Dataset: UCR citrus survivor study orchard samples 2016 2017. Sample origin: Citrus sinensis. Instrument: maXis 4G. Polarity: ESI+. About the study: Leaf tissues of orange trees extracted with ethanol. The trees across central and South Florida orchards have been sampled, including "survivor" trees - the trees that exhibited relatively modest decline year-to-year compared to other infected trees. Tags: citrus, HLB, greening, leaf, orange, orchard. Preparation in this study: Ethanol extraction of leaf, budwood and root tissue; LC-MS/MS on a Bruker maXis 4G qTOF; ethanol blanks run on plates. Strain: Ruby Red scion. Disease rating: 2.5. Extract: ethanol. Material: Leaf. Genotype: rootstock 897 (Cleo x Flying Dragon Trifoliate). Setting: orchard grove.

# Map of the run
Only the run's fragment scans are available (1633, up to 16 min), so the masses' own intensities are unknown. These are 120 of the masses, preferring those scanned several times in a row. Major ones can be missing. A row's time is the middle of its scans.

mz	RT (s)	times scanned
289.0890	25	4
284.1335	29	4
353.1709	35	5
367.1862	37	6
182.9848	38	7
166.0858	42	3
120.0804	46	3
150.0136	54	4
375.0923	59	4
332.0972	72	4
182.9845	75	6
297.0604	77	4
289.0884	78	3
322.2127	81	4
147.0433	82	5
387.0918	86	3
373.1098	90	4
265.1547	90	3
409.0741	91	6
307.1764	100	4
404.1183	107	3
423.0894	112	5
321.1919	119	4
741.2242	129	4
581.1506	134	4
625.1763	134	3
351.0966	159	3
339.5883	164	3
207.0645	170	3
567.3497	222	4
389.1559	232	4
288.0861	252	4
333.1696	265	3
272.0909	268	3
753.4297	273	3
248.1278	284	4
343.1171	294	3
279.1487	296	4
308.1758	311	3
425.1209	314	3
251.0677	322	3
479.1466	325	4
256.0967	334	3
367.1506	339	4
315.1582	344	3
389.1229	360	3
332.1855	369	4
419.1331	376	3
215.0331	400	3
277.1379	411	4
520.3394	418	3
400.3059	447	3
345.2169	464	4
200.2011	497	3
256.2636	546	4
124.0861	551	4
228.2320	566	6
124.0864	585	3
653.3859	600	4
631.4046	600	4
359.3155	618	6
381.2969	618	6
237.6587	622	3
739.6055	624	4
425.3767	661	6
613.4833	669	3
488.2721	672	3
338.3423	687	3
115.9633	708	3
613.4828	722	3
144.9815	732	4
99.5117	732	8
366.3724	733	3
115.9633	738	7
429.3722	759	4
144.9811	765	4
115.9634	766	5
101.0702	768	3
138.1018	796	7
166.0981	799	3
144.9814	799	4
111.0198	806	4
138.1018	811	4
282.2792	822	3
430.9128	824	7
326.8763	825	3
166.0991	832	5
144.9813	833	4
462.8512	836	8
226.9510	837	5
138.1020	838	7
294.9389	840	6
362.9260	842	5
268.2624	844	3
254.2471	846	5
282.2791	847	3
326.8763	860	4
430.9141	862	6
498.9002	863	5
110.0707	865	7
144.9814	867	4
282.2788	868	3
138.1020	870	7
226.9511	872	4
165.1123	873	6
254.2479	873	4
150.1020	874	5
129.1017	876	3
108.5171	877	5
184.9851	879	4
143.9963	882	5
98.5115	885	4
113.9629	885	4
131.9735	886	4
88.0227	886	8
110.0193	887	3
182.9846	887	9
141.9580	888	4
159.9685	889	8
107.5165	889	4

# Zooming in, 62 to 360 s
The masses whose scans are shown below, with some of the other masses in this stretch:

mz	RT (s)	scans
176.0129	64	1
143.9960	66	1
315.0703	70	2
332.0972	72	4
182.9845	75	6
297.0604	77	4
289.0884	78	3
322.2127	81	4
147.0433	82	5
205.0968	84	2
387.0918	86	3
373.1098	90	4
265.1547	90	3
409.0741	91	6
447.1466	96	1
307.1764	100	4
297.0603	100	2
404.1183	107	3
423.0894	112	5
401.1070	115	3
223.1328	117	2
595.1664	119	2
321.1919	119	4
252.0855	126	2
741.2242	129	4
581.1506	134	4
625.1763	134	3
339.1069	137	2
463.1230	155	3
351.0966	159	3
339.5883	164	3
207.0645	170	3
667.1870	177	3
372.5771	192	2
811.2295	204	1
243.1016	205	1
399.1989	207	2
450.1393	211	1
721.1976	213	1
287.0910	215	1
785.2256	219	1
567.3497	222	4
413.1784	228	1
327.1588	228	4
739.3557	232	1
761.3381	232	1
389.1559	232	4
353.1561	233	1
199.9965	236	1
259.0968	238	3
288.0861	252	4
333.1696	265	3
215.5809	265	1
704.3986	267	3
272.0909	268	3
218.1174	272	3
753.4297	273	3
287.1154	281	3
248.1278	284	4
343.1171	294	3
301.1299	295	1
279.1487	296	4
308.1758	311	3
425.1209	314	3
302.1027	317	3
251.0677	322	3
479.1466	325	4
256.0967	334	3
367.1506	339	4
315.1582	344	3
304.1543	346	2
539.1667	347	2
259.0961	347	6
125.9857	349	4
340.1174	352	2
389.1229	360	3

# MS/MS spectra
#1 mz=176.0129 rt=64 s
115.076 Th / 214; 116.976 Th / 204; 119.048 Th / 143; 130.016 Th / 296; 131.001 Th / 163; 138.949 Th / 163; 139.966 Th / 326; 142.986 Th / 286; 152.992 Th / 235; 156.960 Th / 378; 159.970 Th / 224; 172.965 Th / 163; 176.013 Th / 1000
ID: Likely inorganic or metal-containing ion. Confidence 0.65.

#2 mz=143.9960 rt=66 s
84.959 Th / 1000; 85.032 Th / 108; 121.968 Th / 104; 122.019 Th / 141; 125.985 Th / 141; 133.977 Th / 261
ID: Likely inorganic or metal-containing ion. Confidence 0.80.

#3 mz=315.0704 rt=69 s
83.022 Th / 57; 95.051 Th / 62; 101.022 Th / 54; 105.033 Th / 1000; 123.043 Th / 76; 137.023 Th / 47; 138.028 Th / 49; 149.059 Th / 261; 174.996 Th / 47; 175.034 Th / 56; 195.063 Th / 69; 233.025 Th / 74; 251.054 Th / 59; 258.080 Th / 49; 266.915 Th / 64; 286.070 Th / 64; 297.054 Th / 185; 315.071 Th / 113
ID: Fragments: 251.054 C12H11O6+, 149.059 C9H9O2+, 123.043 C7H7O2+, 105.033 C7H5O+. Best ion formula, uncertain: C13H15O9+. Confidence 0.57.

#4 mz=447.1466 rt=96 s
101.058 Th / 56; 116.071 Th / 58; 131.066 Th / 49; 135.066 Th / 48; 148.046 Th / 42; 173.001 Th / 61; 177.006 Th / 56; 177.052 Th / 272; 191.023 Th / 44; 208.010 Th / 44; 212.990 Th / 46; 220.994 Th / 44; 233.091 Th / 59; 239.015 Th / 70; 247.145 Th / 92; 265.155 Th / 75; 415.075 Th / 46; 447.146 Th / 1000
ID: Small ions: 135.066 C6H7N4+, 116.071 C5H10NO2+. No confident formula. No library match.

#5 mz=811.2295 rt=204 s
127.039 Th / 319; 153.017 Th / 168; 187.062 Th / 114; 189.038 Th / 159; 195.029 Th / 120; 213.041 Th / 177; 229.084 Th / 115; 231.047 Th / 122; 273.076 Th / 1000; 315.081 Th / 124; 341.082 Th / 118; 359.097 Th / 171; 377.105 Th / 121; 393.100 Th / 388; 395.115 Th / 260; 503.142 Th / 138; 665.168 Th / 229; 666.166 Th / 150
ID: Assigned product ions: 665.168 C30H33O17+, 127.039 C6H7O3+. C36H43O21+; most likely C36H42O21 as [M+H]+. No structure assigned.

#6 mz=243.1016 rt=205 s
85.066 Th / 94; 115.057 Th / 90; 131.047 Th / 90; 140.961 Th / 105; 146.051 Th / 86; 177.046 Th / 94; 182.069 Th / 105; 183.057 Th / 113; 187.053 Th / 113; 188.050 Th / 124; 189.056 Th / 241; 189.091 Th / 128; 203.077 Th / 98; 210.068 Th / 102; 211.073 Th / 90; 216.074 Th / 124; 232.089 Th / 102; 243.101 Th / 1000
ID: The ion is C15H15O3+. This scan alone may not settle the call.

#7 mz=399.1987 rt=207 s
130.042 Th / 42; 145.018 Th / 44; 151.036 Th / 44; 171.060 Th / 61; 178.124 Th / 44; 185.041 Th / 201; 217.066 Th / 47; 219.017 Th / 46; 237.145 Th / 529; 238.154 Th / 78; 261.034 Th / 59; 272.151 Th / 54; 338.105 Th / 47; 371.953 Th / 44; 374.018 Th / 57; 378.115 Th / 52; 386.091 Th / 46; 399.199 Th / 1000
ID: Mass differences fit C6H10O5 to 237.145. Best ion formula, uncertain: C18H32NaO8+. This scan alone may not settle the call. Confidence 0.82.

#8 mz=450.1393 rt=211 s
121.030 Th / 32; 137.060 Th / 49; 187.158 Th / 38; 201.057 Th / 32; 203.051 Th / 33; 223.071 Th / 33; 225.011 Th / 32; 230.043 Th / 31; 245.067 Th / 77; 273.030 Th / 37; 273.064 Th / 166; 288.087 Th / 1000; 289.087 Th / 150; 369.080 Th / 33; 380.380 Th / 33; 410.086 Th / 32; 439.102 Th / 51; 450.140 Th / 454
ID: Mass differences fit C6H10O5 to 288.087. The ion is C21H24NO10+. This scan alone may not settle the call.

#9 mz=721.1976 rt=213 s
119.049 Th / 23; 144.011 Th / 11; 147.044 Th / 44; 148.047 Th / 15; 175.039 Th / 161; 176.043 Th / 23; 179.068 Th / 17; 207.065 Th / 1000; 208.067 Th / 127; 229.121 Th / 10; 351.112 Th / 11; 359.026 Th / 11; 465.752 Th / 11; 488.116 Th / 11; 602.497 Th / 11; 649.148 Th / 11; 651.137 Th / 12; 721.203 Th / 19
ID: Best ion formula, uncertain: C33H37O18+. Confidence 0.67.

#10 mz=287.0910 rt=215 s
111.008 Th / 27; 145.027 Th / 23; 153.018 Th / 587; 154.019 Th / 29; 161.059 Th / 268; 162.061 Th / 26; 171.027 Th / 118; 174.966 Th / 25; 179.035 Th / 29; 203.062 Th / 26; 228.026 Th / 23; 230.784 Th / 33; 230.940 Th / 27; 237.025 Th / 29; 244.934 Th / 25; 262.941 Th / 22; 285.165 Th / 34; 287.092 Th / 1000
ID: Candidate ion formulas, none certain: C16H15O5+ 0.70. Top candidate: [M+H]+ of C16H14O5. Assuming C16H15O5+: peaks explained: 161.059 C10H9O2+, 153.018 C7H5O4+. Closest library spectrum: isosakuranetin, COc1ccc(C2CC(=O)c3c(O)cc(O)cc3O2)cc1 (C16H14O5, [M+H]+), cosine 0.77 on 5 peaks; too weak to name it.

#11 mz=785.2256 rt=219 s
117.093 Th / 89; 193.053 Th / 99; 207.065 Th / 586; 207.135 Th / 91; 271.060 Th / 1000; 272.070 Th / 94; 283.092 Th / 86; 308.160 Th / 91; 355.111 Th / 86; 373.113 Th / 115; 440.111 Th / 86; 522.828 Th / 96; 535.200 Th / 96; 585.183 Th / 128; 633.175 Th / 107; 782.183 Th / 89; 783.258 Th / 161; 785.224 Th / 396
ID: C38H41O18+; most likely C38H40O18 as [M+H]+. No structure assigned. Confidence 0.86. Class: Flavonoids. This scan alone may not settle the call.
Chance of each structure for C38H40O18 [M+H]+: 0.10 COc1cc(C=CC(=O)OC2C(Oc3cc(O)c4c(=O)cc(-c5ccc(O)cc5)oc4c3)OC(COC3OC(C)C(O)C(O)C3O)C(O)C2O)cc(OC)c1O (in silico); 0.08 COc1cc(C=CC(=O)OCC2OC(Oc3cc(O)c4c(=O)cc(-c5ccc(O)cc5)oc4c3)C(OC3OC(C)C(O)C(O)C3O)C(O)C2O)cc(OC)c1O (in silico); 0.82 none of these

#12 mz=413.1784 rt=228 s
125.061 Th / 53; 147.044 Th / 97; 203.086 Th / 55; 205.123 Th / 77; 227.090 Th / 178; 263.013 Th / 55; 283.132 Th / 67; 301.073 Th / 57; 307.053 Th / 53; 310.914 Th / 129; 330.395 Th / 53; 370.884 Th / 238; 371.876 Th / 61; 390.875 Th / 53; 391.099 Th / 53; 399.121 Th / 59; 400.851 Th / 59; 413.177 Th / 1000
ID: Best ion formula, uncertain: C20H29O9+. This scan alone may not settle the call.

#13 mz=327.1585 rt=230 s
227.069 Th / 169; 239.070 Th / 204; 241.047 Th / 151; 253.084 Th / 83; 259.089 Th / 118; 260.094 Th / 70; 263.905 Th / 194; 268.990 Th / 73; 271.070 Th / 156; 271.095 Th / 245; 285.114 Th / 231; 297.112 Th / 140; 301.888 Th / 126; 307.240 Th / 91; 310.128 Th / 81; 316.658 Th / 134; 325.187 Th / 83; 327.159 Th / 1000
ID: Mass differences fit C4H8 to 271.095. Assigned product ions: 271.095 C16H15O4+, 239.070 C15H11O3+, 227.069 C14H11O3+. C20H23O4+; most likely C20H22O4 as [M+H]+. No structure assigned.

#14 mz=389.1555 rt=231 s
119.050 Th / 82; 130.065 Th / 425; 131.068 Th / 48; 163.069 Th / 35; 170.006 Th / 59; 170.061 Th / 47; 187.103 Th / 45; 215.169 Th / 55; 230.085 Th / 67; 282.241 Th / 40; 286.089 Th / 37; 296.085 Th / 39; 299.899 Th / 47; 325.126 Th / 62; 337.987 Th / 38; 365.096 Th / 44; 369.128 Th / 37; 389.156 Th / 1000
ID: Small ions: 130.065 C9H8N+. Commonly read as 130.065 (indole methylene), though other structures fit. No confident formula. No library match.

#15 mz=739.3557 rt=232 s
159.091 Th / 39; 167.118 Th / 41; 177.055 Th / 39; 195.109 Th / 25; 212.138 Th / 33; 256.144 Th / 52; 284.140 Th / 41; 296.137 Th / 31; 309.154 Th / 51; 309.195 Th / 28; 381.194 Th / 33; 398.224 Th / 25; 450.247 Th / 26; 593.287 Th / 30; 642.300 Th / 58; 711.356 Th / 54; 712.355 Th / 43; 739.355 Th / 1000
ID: Best ion formula, uncertain: C39H47N8O7+. This scan alone may not settle the call. Confidence 0.75.

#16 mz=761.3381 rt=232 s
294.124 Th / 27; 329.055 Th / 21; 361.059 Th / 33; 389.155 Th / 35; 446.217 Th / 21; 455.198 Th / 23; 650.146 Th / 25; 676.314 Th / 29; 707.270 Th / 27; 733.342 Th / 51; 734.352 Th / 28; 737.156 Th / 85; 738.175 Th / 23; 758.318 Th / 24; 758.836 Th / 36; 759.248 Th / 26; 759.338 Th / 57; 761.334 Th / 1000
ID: Mass differences fit CO to 733.342. Best ion formula, uncertain: C39H46N8NaO7+. Another ion of the same compound would help confirm this.

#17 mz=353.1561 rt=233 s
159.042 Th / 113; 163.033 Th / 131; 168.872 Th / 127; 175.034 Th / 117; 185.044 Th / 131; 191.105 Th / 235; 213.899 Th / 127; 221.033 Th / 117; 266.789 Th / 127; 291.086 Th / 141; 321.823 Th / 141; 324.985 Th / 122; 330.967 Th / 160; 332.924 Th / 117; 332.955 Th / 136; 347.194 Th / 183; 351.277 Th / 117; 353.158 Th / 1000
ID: Best ion formula, uncertain: C16H26NaO7+. Another ion of the same compound would help confirm this. Much of the strong signal is not assigned to this ion.

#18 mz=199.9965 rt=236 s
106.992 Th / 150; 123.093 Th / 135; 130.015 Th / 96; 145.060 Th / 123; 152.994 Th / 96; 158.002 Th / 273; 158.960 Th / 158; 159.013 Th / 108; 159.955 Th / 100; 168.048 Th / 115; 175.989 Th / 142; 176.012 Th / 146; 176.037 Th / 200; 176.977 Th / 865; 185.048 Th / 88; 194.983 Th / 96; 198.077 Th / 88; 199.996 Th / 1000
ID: No confident formula. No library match.

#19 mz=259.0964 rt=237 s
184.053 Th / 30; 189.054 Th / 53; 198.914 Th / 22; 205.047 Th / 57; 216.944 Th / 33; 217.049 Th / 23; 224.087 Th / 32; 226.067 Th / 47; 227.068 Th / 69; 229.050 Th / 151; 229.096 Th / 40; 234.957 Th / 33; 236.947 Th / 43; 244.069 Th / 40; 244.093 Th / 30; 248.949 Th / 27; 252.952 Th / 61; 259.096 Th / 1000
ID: Mass differences fit C3H6 to 217.049. The ion is C15H15O4+. This scan alone may not settle the call.

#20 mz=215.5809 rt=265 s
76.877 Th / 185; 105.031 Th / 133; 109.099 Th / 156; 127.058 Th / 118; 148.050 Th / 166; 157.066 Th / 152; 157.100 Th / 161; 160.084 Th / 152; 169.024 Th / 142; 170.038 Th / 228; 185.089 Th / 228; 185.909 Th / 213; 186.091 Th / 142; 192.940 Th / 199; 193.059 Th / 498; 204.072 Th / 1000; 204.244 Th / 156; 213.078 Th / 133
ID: No confident formula. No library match.

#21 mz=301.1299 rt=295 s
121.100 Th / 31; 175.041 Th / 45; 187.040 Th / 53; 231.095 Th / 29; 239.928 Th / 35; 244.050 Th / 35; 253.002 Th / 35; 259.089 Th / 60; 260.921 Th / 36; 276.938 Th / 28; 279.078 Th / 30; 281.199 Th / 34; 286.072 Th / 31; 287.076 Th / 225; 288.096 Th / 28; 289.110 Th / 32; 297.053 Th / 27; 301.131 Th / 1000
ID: Best ion formula, uncertain: C18H18N2NaO+. Another ion of the same compound would help confirm this.

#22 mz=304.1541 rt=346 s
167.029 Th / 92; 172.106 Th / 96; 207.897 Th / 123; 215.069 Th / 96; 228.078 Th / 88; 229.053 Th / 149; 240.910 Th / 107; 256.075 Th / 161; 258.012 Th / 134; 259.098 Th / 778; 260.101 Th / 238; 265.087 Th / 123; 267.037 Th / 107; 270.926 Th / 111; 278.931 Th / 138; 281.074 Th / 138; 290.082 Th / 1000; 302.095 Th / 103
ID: The ion is C17H22NO4+. This scan alone may not settle the call. Much of the strong signal is not assigned to this ion.

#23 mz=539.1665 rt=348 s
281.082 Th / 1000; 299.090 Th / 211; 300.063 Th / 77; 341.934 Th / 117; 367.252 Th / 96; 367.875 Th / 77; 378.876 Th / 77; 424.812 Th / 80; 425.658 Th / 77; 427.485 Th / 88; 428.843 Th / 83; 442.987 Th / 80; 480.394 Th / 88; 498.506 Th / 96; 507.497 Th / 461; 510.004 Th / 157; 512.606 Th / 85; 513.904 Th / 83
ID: Best ion formula, uncertain: C30H28NaO8+.

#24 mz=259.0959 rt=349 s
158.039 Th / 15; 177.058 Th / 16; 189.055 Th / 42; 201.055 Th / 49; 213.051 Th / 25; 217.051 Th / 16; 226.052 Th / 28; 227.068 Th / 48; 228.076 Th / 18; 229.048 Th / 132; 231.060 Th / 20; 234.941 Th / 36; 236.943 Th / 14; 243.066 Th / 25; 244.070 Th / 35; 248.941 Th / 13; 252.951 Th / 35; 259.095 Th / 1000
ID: The ion is C15H15O4+.

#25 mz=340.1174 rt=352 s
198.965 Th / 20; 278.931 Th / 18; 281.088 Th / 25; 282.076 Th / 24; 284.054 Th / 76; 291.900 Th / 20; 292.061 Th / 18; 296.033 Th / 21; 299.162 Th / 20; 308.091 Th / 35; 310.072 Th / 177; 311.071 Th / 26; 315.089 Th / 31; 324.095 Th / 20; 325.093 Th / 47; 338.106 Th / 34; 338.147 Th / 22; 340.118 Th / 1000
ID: Mass differences fit CH4O to 308.091, C4H8 to 284.054. Fragment formulas: 308.091 C18H14NO4+, 284.054 C15H10NO5+. Best ion formula, uncertain: C19H18NO5+.

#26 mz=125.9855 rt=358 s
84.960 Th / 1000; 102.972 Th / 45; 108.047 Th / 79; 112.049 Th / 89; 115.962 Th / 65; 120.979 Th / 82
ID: Likely calcium adduct ion: CaC3H4NO2+. Confidence 0.65.

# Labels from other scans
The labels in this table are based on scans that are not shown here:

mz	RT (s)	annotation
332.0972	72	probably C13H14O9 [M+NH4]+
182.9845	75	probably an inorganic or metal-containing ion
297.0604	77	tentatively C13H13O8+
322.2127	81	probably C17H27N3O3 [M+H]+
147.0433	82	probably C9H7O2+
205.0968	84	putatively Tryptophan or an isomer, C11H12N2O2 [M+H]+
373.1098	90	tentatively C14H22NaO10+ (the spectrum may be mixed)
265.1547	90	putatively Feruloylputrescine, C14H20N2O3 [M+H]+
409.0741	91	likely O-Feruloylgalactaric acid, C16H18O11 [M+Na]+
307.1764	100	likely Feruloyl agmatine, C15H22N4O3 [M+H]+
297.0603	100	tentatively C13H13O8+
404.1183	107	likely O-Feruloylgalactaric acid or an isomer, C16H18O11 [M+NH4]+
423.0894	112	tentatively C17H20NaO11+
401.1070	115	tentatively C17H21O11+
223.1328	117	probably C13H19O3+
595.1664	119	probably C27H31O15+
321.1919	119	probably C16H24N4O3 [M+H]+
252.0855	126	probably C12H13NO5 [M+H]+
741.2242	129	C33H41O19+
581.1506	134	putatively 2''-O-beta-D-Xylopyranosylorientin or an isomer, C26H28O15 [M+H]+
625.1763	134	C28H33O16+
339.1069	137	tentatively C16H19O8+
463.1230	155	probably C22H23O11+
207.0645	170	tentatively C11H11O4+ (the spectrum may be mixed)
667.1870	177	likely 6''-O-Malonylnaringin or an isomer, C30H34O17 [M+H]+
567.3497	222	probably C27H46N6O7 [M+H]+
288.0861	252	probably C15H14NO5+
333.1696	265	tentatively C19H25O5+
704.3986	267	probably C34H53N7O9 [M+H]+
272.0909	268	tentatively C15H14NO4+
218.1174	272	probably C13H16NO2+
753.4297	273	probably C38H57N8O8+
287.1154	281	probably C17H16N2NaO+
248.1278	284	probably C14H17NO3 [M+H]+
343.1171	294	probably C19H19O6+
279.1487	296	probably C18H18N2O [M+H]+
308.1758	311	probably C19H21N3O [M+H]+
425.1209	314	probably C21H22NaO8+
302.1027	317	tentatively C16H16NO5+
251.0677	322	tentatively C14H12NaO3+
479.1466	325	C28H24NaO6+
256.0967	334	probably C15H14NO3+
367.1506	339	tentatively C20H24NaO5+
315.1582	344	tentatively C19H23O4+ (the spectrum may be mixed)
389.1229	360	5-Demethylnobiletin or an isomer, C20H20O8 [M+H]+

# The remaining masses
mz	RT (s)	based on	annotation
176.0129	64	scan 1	probably an inorganic or metal-containing ion
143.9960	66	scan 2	probably an inorganic or metal-containing ion
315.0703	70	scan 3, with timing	probably [M+H]+ of the molecule that gives 332.0972 (C13H14O9)
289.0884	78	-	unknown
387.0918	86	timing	probably [M+H]+ of the molecule that gives 409.0741 (likely O-Feruloylgalactaric acid)
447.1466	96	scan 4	unknown
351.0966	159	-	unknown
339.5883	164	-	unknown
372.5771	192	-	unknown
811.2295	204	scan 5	probably C36H42O21 [M+H]+
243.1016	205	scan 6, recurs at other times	probably C15H15O3+ (perhaps background, or a peak's tail)
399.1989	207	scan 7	tentatively C18H32NaO8+
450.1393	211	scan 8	probably C21H24NO10+
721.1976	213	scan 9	tentatively C33H37O18+
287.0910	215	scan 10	unknown
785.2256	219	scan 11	probably C38H40O18 [M+H]+
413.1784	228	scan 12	tentatively C20H29O9+
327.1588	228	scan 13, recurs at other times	probably C20H22O4 [M+H]+ (perhaps background, or a peak's tail)
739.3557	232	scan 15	tentatively C39H47N8O7+
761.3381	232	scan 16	tentatively C39H46N8NaO7+
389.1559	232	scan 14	unknown
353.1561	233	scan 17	tentatively C16H26NaO7+ (the spectrum may be mixed)
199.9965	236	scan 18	unknown
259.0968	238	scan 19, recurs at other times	probably C15H15O4+ (perhaps background, or a peak's tail)
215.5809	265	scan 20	unknown
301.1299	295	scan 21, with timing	probably [M+Na]+ of the molecule that gives 279.1487 (C18H18N2O)
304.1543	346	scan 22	probably C17H22NO4+ (the spectrum may be mixed)
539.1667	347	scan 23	tentatively C30H28NaO8+
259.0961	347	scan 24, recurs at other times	probably C15H15O4+ (perhaps background, or a peak's tail)
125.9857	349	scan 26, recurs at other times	probably a calcium adduct ion (perhaps background, or a peak's tail)
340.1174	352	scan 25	tentatively C19H18NO5+

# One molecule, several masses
- At 72 s, 2 masses probably come from one molecule, C13H14O9: 332.0972 [M+NH4]+ and 315.0703 [M+H]+.
- At 91 s, 2 masses probably come from one molecule, likely O-Feruloylgalactaric acid (C16H18O11): 409.0741 [M+Na]+ and 387.0918 [M+H]+.
- At 296 s, 2 masses probably come from one molecule, C18H18N2O: 279.1487 [M+H]+ and 301.1299 [M+Na]+.